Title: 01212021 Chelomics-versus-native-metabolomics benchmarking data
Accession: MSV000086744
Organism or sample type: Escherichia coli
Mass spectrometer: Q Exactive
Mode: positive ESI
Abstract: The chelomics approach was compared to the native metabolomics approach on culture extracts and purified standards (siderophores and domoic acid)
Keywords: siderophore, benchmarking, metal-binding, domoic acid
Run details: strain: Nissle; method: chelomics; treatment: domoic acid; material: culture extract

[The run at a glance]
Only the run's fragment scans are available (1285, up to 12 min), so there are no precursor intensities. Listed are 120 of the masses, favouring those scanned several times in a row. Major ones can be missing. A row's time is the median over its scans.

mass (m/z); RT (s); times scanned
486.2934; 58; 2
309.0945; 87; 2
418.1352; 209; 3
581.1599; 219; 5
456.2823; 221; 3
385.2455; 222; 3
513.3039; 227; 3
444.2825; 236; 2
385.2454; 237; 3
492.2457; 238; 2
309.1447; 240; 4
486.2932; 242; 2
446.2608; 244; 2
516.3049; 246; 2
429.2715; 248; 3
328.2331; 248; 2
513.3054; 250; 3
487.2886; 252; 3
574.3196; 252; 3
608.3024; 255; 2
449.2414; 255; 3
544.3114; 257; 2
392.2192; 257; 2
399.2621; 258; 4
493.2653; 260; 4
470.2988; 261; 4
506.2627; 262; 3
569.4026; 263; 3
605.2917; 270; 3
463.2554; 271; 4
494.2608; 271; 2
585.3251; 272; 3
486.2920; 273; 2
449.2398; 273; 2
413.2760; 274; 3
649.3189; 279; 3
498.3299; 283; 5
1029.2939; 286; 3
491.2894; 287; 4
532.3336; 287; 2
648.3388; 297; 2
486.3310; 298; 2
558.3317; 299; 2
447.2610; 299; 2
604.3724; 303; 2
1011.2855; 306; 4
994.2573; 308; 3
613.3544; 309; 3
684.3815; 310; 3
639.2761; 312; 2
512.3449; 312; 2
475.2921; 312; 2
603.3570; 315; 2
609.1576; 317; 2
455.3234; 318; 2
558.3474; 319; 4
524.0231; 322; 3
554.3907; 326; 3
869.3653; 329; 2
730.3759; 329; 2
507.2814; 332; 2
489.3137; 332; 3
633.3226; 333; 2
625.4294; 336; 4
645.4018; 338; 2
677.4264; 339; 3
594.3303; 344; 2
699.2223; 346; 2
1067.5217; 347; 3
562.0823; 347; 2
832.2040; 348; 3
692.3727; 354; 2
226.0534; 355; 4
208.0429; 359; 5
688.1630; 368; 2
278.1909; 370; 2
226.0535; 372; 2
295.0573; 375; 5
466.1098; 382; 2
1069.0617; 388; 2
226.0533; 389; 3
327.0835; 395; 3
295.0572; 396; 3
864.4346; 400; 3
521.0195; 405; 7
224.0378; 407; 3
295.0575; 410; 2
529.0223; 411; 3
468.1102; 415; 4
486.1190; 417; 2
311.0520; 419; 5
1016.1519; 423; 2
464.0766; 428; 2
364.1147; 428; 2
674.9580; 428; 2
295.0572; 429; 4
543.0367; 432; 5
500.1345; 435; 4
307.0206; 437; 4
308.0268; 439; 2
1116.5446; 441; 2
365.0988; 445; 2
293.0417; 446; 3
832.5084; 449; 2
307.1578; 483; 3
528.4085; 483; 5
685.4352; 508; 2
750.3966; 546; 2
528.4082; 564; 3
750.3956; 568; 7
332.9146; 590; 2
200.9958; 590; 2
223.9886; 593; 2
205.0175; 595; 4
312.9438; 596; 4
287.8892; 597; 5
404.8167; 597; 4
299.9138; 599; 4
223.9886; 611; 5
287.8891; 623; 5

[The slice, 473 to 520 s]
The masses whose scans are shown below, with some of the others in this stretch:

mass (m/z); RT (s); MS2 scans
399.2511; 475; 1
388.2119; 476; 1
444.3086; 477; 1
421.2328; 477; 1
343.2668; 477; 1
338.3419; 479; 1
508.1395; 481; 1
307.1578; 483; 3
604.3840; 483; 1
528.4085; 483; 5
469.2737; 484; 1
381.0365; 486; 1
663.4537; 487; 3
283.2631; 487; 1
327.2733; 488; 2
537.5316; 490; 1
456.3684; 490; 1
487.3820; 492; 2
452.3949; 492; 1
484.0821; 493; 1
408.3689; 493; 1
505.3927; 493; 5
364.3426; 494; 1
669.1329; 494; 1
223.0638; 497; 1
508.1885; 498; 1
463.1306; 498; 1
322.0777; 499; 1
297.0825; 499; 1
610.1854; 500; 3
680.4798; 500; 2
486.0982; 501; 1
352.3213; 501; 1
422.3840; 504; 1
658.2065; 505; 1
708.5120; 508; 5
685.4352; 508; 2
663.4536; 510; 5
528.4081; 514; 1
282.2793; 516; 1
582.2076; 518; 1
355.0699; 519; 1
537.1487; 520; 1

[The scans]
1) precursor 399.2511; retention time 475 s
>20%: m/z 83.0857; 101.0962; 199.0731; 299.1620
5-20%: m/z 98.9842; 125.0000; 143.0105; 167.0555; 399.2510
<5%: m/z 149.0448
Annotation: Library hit: Tri(butoxyethyl)phosphate; C18H39O7P; [M+H]+; CCCCOCCOP(=O)(OCCOCCCC)OCCOCCCC. No standard was run, so an isomer is possible.
Fragment ions: 399.2510 = C18H40O7P+ precursor; 299.1620 = C12H28O6P+ (*OP(=O)(OCCOCCCC)OCCOCCCC); 199.0731 = C6H16O5P+; 143.0105 = C2H8O5P+; 125.0000 = C2H6O4P+; 101.0962 = C6H13O+ (*CCOCCCC); 98.9842 = H4O4P+; 83.0857 = C6H11+

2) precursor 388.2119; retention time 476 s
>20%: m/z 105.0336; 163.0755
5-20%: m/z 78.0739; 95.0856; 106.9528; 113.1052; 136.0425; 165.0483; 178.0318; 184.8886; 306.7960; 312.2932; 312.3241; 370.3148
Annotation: Best ion formula, uncertain: C22H30NO5+.
Fragment ions: 163.0755 = C10H11O2+; 105.0336 = C7H5O+; 95.0856 = C7H11+

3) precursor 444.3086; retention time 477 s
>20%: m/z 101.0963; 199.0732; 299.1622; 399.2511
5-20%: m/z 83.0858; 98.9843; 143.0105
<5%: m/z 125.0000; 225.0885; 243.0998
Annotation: Ion C20H47NO7P+, likely [M+NH4]+ of C20H43O7P; structure open.
Structure candidates for C20H43O7P [M+NH4]+, most likely first: CCCCCCOCCOP(=O)(OCCOCCCC)OCCOCCCC (in silico): 10%; other: 90%
Fragment ions: 399.2511 = C18H40O7P+ (C2H7N lost); 299.1622 = C12H28O6P+; 199.0732 = C6H16O5P+; 143.0105 = C2H8O5P+; 101.0963 = C6H13O+; 98.9843 = H4O4P+; 83.0858 = C6H11+

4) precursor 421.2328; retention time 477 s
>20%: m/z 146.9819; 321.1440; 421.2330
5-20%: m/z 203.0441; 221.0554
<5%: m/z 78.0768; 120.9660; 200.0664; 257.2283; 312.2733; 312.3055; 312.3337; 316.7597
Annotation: Elutes with scan 1, and the two masses fit one molecule, C18H39O7P, as [M+H]+ there and [M+Na]+ here. The ion is then C18H39NaO7P+.
Structure candidates for C18H39O7P [M+Na]+, most likely first: Tri(butoxyethyl)phosphate, CCCCOCCOP(=O)(OCCOCCCC)OCCOCCCC: 17%; other: 83%
Fragment ions: 421.2330 = C18H39NaO7P+ precursor; 321.1440 = C12H27NaO6P+; 221.0554 = C6H15NaO5P+; 203.0441 = C6H13NaO4P+; 146.9819 = C2H5NaO4P+

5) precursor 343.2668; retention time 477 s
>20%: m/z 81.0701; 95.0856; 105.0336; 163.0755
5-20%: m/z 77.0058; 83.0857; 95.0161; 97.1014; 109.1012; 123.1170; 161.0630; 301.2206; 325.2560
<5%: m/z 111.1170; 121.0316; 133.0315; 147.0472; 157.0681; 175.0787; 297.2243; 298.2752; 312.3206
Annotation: Neutral losses: H2O to 325.2560, C3H6 to 301.2206. Formula candidates: C20H39O2S+, score 0.65. If C20H39O2S+: peaks explained: 325.2560 C20H37OS+, 301.2206 C17H33O2S+, 161.0630 C7H13O2S+, 123.1170 C9H15+, 109.1012 C8H13+, 97.1014 C7H13+, 95.0856 C7H11+, 95.0161 C2H7O2S+, 83.0857 C6H11+, 81.0701 C6H9+, 77.0058 C2H5OS+.

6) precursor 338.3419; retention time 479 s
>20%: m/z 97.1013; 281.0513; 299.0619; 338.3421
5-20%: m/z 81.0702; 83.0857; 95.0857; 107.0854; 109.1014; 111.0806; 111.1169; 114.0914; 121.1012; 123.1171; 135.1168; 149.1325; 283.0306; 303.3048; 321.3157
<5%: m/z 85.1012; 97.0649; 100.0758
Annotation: Neutral losses: NH3 to 321.3157, H2O + NH3 to 303.3048. Small ions: 135.1168 C10H15+, 123.1171 C9H15+, 121.1012 C9H13+, 111.1169 C8H15+, 111.0806 C7H11O+, 109.1014 C8H13+, 107.0854 C8H11+, 97.1013 C7H13+, 95.0857 C7H11+, 83.0857 C6H11+, 81.0702 C6H9+.

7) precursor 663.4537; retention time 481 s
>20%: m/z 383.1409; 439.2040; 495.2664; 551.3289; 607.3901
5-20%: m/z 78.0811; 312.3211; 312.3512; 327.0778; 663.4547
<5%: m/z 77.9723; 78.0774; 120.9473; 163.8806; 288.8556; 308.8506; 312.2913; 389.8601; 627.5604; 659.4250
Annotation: C42H63O4P, [M+H]+: Tris(2,4-di-tert-butylphenyl)phosphate or an isomer (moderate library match). CC(C)(C)c1ccc(OP(=O)(Oc2ccc(C(C)(C)C)cc2C(C)(C)C)Oc2ccc(C(C)(C)C)cc2C(C)(C)C)c(C(C)(C)C)c1.
Fragment ions: 663.4547 = C42H64O4P+ precursor; 607.3901 = C38H56O4P+ (C4H8 lost); 551.3289 = C34H48O4P+; 495.2664 = C30H40O4P+; 439.2040 = C26H32O4P+; 383.1409 = C22H24O4P+

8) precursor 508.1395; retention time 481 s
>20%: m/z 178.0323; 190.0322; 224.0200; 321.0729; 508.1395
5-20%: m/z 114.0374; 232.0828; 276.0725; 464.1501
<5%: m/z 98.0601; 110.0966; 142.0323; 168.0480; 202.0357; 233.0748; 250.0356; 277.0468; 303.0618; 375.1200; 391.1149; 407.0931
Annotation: Ion C23H30N3O4S3+, likely [M+H]+ of C23H29N3O4S3; structure open.
Fragment ions: 508.1395 = C23H30N3O4S3+ precursor; 464.1501 = C22H30N3O2S3+ (CO2 lost); 321.0729 = C15H17N2O2S2+; 303.0618 = C15H15N2OS2+; 276.0725 = C11H18NO3S2+; 233.0748 = C12H13N2OS+; 232.0828 = C10H18NOS2+; 224.0200 = C10H10NOS2+; 202.0357 = C8H12NOS2+; 190.0322 = C10H8NOS+; 178.0323 = C9H8NOS+; 114.0374 = C5H8NS+

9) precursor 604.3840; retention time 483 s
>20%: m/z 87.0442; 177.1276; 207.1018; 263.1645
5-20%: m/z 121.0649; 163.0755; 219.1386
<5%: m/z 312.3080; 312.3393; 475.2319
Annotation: Likely Cc1cc(CCC(=O)OCCOCCOCCOC(=O)CCc2cc(C)c(O)c(C(C)(C)C)c2)cc(C(C)(C)C)c1O (C34H50O8, [M+NH4]+). Likely class: Benzene and substituted derivatives.
Structure candidates for C34H50O8 [M+NH4]+, most likely first: Cc1cc(CCC(=O)OCCOCCOCCOC(=O)CCc2cc(C)c(O)c(C(C)(C)C)c2)cc(C(C)(C)C)c1O: 85%; other: 15%
Fragment ions: 263.1645 = C16H23O3+ (*CCOC(=O)CCc1cc(C)c(O)c(C(C)(C)C)c1); 219.1386 = C14H19O2+ (*C(=O)CCc1cc(C)c(O)c(C(C)(C)C)c1); 207.1018 = C12H15O3+; 177.1276 = C12H17O+ (*Cc1cc(C)c(O)c(C(C)(C)C)c1); 163.0755 = C10H11O2+; 121.0649 = C8H9O+; 87.0442 = C4H7O2+

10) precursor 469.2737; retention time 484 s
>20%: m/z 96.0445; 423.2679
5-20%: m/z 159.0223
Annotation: Best ion formula, uncertain: C24H41N2O5S+.
Fragment ions: 423.2679 = C23H39N2O3S+ (CH2O2 lost); 96.0445 = C5H6NO+

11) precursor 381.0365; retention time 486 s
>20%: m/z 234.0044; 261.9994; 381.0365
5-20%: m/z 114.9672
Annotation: Best ion formula, uncertain: C19H13N2O3S2+.
Fragment ions: 381.0365 = C19H13N2O3S2+ precursor; 261.9994 = C12H8NO2S2+; 234.0044 = C11H8NOS2+; 114.9672 = C4H3S2+

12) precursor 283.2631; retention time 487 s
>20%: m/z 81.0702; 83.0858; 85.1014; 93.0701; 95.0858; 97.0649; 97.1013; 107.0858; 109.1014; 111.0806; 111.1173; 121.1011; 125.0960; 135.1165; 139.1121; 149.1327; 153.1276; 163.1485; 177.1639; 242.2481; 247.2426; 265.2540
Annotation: The ion is C18H35O2+.
Fragment ions: 265.2540 = C18H33O+ (H2O lost); 247.2426 = C18H31+ (2 H2O lost); 153.1276 = C10H17O+; 149.1327 = C11H17+; 139.1121 = C9H15O+; 135.1165 = C10H15+; 125.0960 = C8H13O+; 121.1011 = C9H13+; 111.1173 = C8H15+; 111.0806 = C7H11O+; 109.1014 = C8H13+; 107.0858 = C8H11+; 97.1013 = C7H13+; 97.0649 = C6H9O+; 95.0858 = C7H11+; 93.0701 = C7H9+; 85.1014 = C6H13+; 83.0858 = C6H11+; 81.0702 = C6H9+

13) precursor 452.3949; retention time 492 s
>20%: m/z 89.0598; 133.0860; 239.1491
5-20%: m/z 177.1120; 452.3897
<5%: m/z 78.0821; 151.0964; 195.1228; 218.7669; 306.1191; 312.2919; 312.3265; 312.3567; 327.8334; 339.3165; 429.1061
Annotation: Likely CCCCCCCCCCCCCCOCCOCCOCCOCCOCCO or a close isomer (C24H50O6, [M+NH4]+).
Fragment ions: 452.3897 = C24H54NO6+ precursor; 239.1491 = C10H23O6+

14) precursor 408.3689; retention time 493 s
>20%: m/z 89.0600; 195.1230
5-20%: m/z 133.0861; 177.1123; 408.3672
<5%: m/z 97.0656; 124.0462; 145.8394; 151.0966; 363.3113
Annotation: Ion C22H50NO5+, likely [M+NH4]+ of C22H46O5; structure open.
Structure candidates for C22H46O5 [M+NH4]+, most likely first: 2-[2-[2-(2-tetradecoxyethoxy)ethoxy]ethoxy]ethanol, CCCCCCCCCCCCCCOCCOCCOCCOCCO: 30%; CCCCCCCCCCCCC(C)OCCOCCOCCOCCO (in silico): 3%; other: 67%
Fragment ions: 408.3672 = C22H50NO5+ precursor; 363.3113 = C20H43O5+ (C2H7N lost); 195.1230 = C8H19O5+; 151.0966 = C6H15O4+

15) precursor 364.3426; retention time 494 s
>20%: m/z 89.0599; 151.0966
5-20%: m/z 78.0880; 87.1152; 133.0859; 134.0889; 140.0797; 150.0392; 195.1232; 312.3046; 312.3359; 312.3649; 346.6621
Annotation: Best ion formula, uncertain: C20H46NO4+. This spectrum alone may not be enough to confirm it.
Structure candidates for C20H42O4 [M+NH4]+, most likely first: 2-[2-(2-tetradecoxyethoxy)ethoxy]ethanol, CCCCCCCCCCCCCCOCCOCCOCCO: 26%; other: 74%
Fragment ions: 151.0966 = C6H15O4+

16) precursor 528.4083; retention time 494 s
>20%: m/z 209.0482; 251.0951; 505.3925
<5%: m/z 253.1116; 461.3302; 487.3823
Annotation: Formula candidates: C30H58NO4S+, score 0.51. The first would be C30H57NO4S as [M+H]+.

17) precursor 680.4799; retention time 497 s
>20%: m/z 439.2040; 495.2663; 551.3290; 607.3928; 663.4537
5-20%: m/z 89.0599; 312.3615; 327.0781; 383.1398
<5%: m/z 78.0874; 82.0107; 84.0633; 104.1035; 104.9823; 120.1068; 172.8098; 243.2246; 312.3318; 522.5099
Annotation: Likely Tris(2,4-di-tert-butylphenyl)phosphate, CC(C)(C)c1ccc(OP(=O)(Oc2ccc(C(C)(C)C)cc2C(C)(C)C)Oc2ccc(C(C)(C)C)cc2C(C)(C)C)c(C(C)(C)C)c1 (C42H63O4P, [M+NH4]+). Likely class: Organic phosphoric acids and derivatives.
Structure candidates for C42H63O4P [M+NH4]+, most likely first: Tris(2,4-di-tert-butylphenyl)phosphate, CC(C)(C)c1ccc(OP(=O)(Oc2ccc(C(C)(C)C)cc2C(C)(C)C)Oc2ccc(C(C)(C)C)cc2C(C)(C)C)c(C(C)(C)C)c1: 83%; other: 17%
Fragment ions: 663.4537 = C42H64O4P+ (NH3 lost); 607.3928 = C38H56O4P+ (C4H11N lost); 551.3290 = C34H48O4P+; 495.2663 = C30H40O4P+; 439.2040 = C26H32O4P+; 383.1398 = C22H24O4P+; 327.0781 = C18H16O4P+; 312.3615 = C21H46N+

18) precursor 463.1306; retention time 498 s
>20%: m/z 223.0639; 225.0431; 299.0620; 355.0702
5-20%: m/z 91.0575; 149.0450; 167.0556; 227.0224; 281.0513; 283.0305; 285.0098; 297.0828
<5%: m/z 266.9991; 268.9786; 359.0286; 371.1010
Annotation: C23H25F3N2O5S, [M+H-2H2O]+, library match (level 2). SMILES CC1CN(c2ccc(OC(F)(F)F)cc2)CC(C)N1S(=O)(=O)c1cccc2c1CC(C(=O)O)C2.
Fragment ions: 359.0286 = C17H9F2N2O3S+; 299.0620 = C16H9F2N2O2+; 281.0513 = C16H7F2N2O+; 91.0575 = C4H11S+

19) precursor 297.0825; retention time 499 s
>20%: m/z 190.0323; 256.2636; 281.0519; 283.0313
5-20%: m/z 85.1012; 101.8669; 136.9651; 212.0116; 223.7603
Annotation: Reads as metal adduct ion.

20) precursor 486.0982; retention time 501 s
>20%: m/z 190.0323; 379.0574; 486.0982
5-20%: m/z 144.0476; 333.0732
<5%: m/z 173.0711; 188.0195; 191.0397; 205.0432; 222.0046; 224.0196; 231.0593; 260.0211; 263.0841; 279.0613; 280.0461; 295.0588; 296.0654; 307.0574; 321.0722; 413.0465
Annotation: Ion C23H24N3O3S3+, likely [M+H]+ of C23H23N3O3S3; structure open.
Fragment ions: 486.0982 = C23H24N3O3S3+ precursor; 379.0574 = C20H15N2O2S2+; 333.0732 = C16H17N2O2S2+; 222.0046 = C10H8NOS2+; 190.0323 = C10H8NOS+; 144.0476 = C6H10NOS+

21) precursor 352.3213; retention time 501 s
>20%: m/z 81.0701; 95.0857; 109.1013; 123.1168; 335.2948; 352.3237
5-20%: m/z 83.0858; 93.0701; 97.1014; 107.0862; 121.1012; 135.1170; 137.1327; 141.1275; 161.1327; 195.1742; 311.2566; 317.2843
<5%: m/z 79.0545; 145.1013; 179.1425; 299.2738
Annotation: A weak lead: FA 22:3, C22H38O2, [M+NH4]+.
Fragment ions: 352.3237 = C22H42NO2+ precursor; 335.2948 = C22H39O2+ (NH3 lost); 317.2843 = C22H37O+ (H2O + NH3 lost); 299.2738 = C22H35+ (2 H2O + NH3 lost); 195.1742 = C13H23O+; 179.1425 = C12H19O+; 161.1327 = C12H17+; 145.1013 = C11H13+; 141.1275 = C9H17O+; 137.1327 = C10H17+; 135.1170 = C10H15+; 123.1168 = C9H15+; 121.1012 = C9H13+; 109.1013 = C8H13+; 107.0862 = C8H11+; 97.1014 = C7H13+; 95.0857 = C7H11+; 93.0701 = C7H9+; 83.0858 = C6H11+; 81.0701 = C6H9+; 79.0545 = C6H7+

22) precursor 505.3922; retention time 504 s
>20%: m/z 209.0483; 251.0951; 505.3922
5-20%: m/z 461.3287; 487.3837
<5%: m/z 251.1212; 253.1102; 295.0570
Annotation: Formula candidates: C31H54ClN2O+, score 0.08.

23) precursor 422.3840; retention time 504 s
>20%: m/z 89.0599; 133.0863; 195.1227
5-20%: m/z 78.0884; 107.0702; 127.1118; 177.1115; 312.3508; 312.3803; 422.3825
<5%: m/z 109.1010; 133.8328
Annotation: Ion C23H52NO5+, likely [M+NH4]+ of C23H48O5; structure open.
Structure candidates for C23H48O5 [M+NH4]+, most likely first: 2-[2-[2-(2-pentadecoxyethoxy)ethoxy]ethoxy]ethanol, CCCCCCCCCCCCCCCOCCOCCOCCOCCO: 48%; other: 52%
Fragment ions: 422.3825 = C23H52NO5+ precursor; 195.1227 = C8H19O5+; 127.1118 = C8H15O+; 109.1010 = C8H13+; 107.0702 = C4H11O3+

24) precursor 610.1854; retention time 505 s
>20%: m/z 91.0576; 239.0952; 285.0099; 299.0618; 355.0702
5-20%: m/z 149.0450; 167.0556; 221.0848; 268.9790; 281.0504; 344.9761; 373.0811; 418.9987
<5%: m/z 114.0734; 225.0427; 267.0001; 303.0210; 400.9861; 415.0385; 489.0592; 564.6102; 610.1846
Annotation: Reads as siloxane background ion.

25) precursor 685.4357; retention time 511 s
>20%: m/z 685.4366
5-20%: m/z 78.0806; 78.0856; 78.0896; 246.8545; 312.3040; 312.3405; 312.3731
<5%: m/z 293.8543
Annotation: The ion is C42H63NaO4P+. This ion alone may not settle the call.

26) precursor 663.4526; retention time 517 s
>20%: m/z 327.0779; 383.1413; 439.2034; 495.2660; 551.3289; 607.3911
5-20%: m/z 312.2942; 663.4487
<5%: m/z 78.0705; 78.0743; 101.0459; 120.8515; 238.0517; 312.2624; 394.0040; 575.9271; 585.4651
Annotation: C42H63O4P, [M+H]+: Tris(2,4-di-tert-butylphenyl)phosphate or an isomer (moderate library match). CC(C)(C)c1ccc(OP(=O)(Oc2ccc(C(C)(C)C)cc2C(C)(C)C)Oc2ccc(C(C)(C)C)cc2C(C)(C)C)c(C(C)(C)C)c1.
Fragment ions: 663.4487 = C42H64O4P+ precursor; 607.3911 = C38H56O4P+ (C4H8 lost); 551.3289 = C34H48O4P+; 495.2660 = C30H40O4P+; 439.2034 = C26H32O4P+; 383.1413 = C22H24O4P+

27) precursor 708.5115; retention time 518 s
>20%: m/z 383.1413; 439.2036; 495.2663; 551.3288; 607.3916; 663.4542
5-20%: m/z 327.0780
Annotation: Neutral losses: C2H7N to 663.4542. Formula candidates: C44H71NO4P+, score 0.12.

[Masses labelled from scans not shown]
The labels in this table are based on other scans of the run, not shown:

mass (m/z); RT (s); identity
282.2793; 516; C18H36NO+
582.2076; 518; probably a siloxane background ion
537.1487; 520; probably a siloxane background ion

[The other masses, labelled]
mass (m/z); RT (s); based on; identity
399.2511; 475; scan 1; putatively Tri(butoxyethyl)phosphate, C18H39O7P [M+H]+, usually a lab contaminant
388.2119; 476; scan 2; tentatively C22H30NO5+
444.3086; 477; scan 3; probably C20H43O7P [M+NH4]+
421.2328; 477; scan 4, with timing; probably [M+Na]+ of the molecule that gives 399.2511 (putatively Tri(butoxyethyl)phosphate), usually a lab contaminant
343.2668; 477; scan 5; unknown
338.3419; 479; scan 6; unknown
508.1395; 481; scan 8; probably C23H29N3O4S3 [M+H]+
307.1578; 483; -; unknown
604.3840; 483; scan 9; likely Cc1cc(CCC(=O)OCCOCCOCCOC(=O)CCc2cc(C)c(O)c(C(C)(C)C)c2)cc(C(C)(C)C)c1O, C34H50O8 [M+NH4]+, usually a lab contaminant
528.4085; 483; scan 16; unknown
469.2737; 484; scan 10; tentatively C24H41N2O5S+
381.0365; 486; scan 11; tentatively C19H13N2O3S2+
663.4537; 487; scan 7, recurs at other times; tentatively Tris(2,4-di-tert-butylphenyl)phosphate or an isomer, C42H63O4P [M+H]+, usually a lab contaminant (perhaps background, or a peak's tail)
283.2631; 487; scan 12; C18H35O2+
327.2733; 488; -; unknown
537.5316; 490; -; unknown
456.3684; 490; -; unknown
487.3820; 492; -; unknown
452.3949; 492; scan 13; likely CCCCCCCCCCCCCCOCCOCCOCCOCCOCCO or an isomer, C24H50O6 [M+NH4]+, usually a lab contaminant
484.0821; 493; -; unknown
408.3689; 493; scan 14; probably C22H46O5 [M+NH4]+
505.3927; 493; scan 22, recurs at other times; unknown (perhaps background, or a peak's tail)
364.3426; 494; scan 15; tentatively C20H46NO4+
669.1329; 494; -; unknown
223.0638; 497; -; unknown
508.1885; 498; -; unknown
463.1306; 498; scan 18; putatively CC1CN(c2ccc(OC(F)(F)F)cc2)CC(C)N1S(=O)(=O)c1cccc2c1CC(C(=O)O)C2, C23H25F3N2O5S [M+H-2H2O]+
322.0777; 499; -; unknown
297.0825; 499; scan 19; probably a metal adduct ion
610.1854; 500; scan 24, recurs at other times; probably a siloxane background ion (perhaps background, or a peak's tail)
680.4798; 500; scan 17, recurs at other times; likely Tris(2,4-di-tert-butylphenyl)phosphate, C42H63O4P [M+NH4]+, usually a lab contaminant (perhaps background, or a peak's tail)
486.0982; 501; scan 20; probably C23H23N3O3S3 [M+H]+
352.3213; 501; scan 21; tentatively FA 22:3, C22H38O2 [M+NH4]+
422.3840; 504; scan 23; probably C23H48O5 [M+NH4]+
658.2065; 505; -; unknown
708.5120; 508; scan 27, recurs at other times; unknown (perhaps background, or a peak's tail)
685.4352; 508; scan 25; probably C42H63NaO4P+
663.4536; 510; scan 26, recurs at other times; tentatively Tris(2,4-di-tert-butylphenyl)phosphate or an isomer, C42H63O4P [M+H]+, usually a lab contaminant (perhaps background, or a peak's tail)
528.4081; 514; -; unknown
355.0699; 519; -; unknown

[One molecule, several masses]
- At 475 s, 2 masses probably come from one molecule, putatively Tri(butoxyethyl)phosphate (C18H39O7P), usually a lab contaminant: 399.2511 [M+H]+ and 421.2328 [M+Na]+.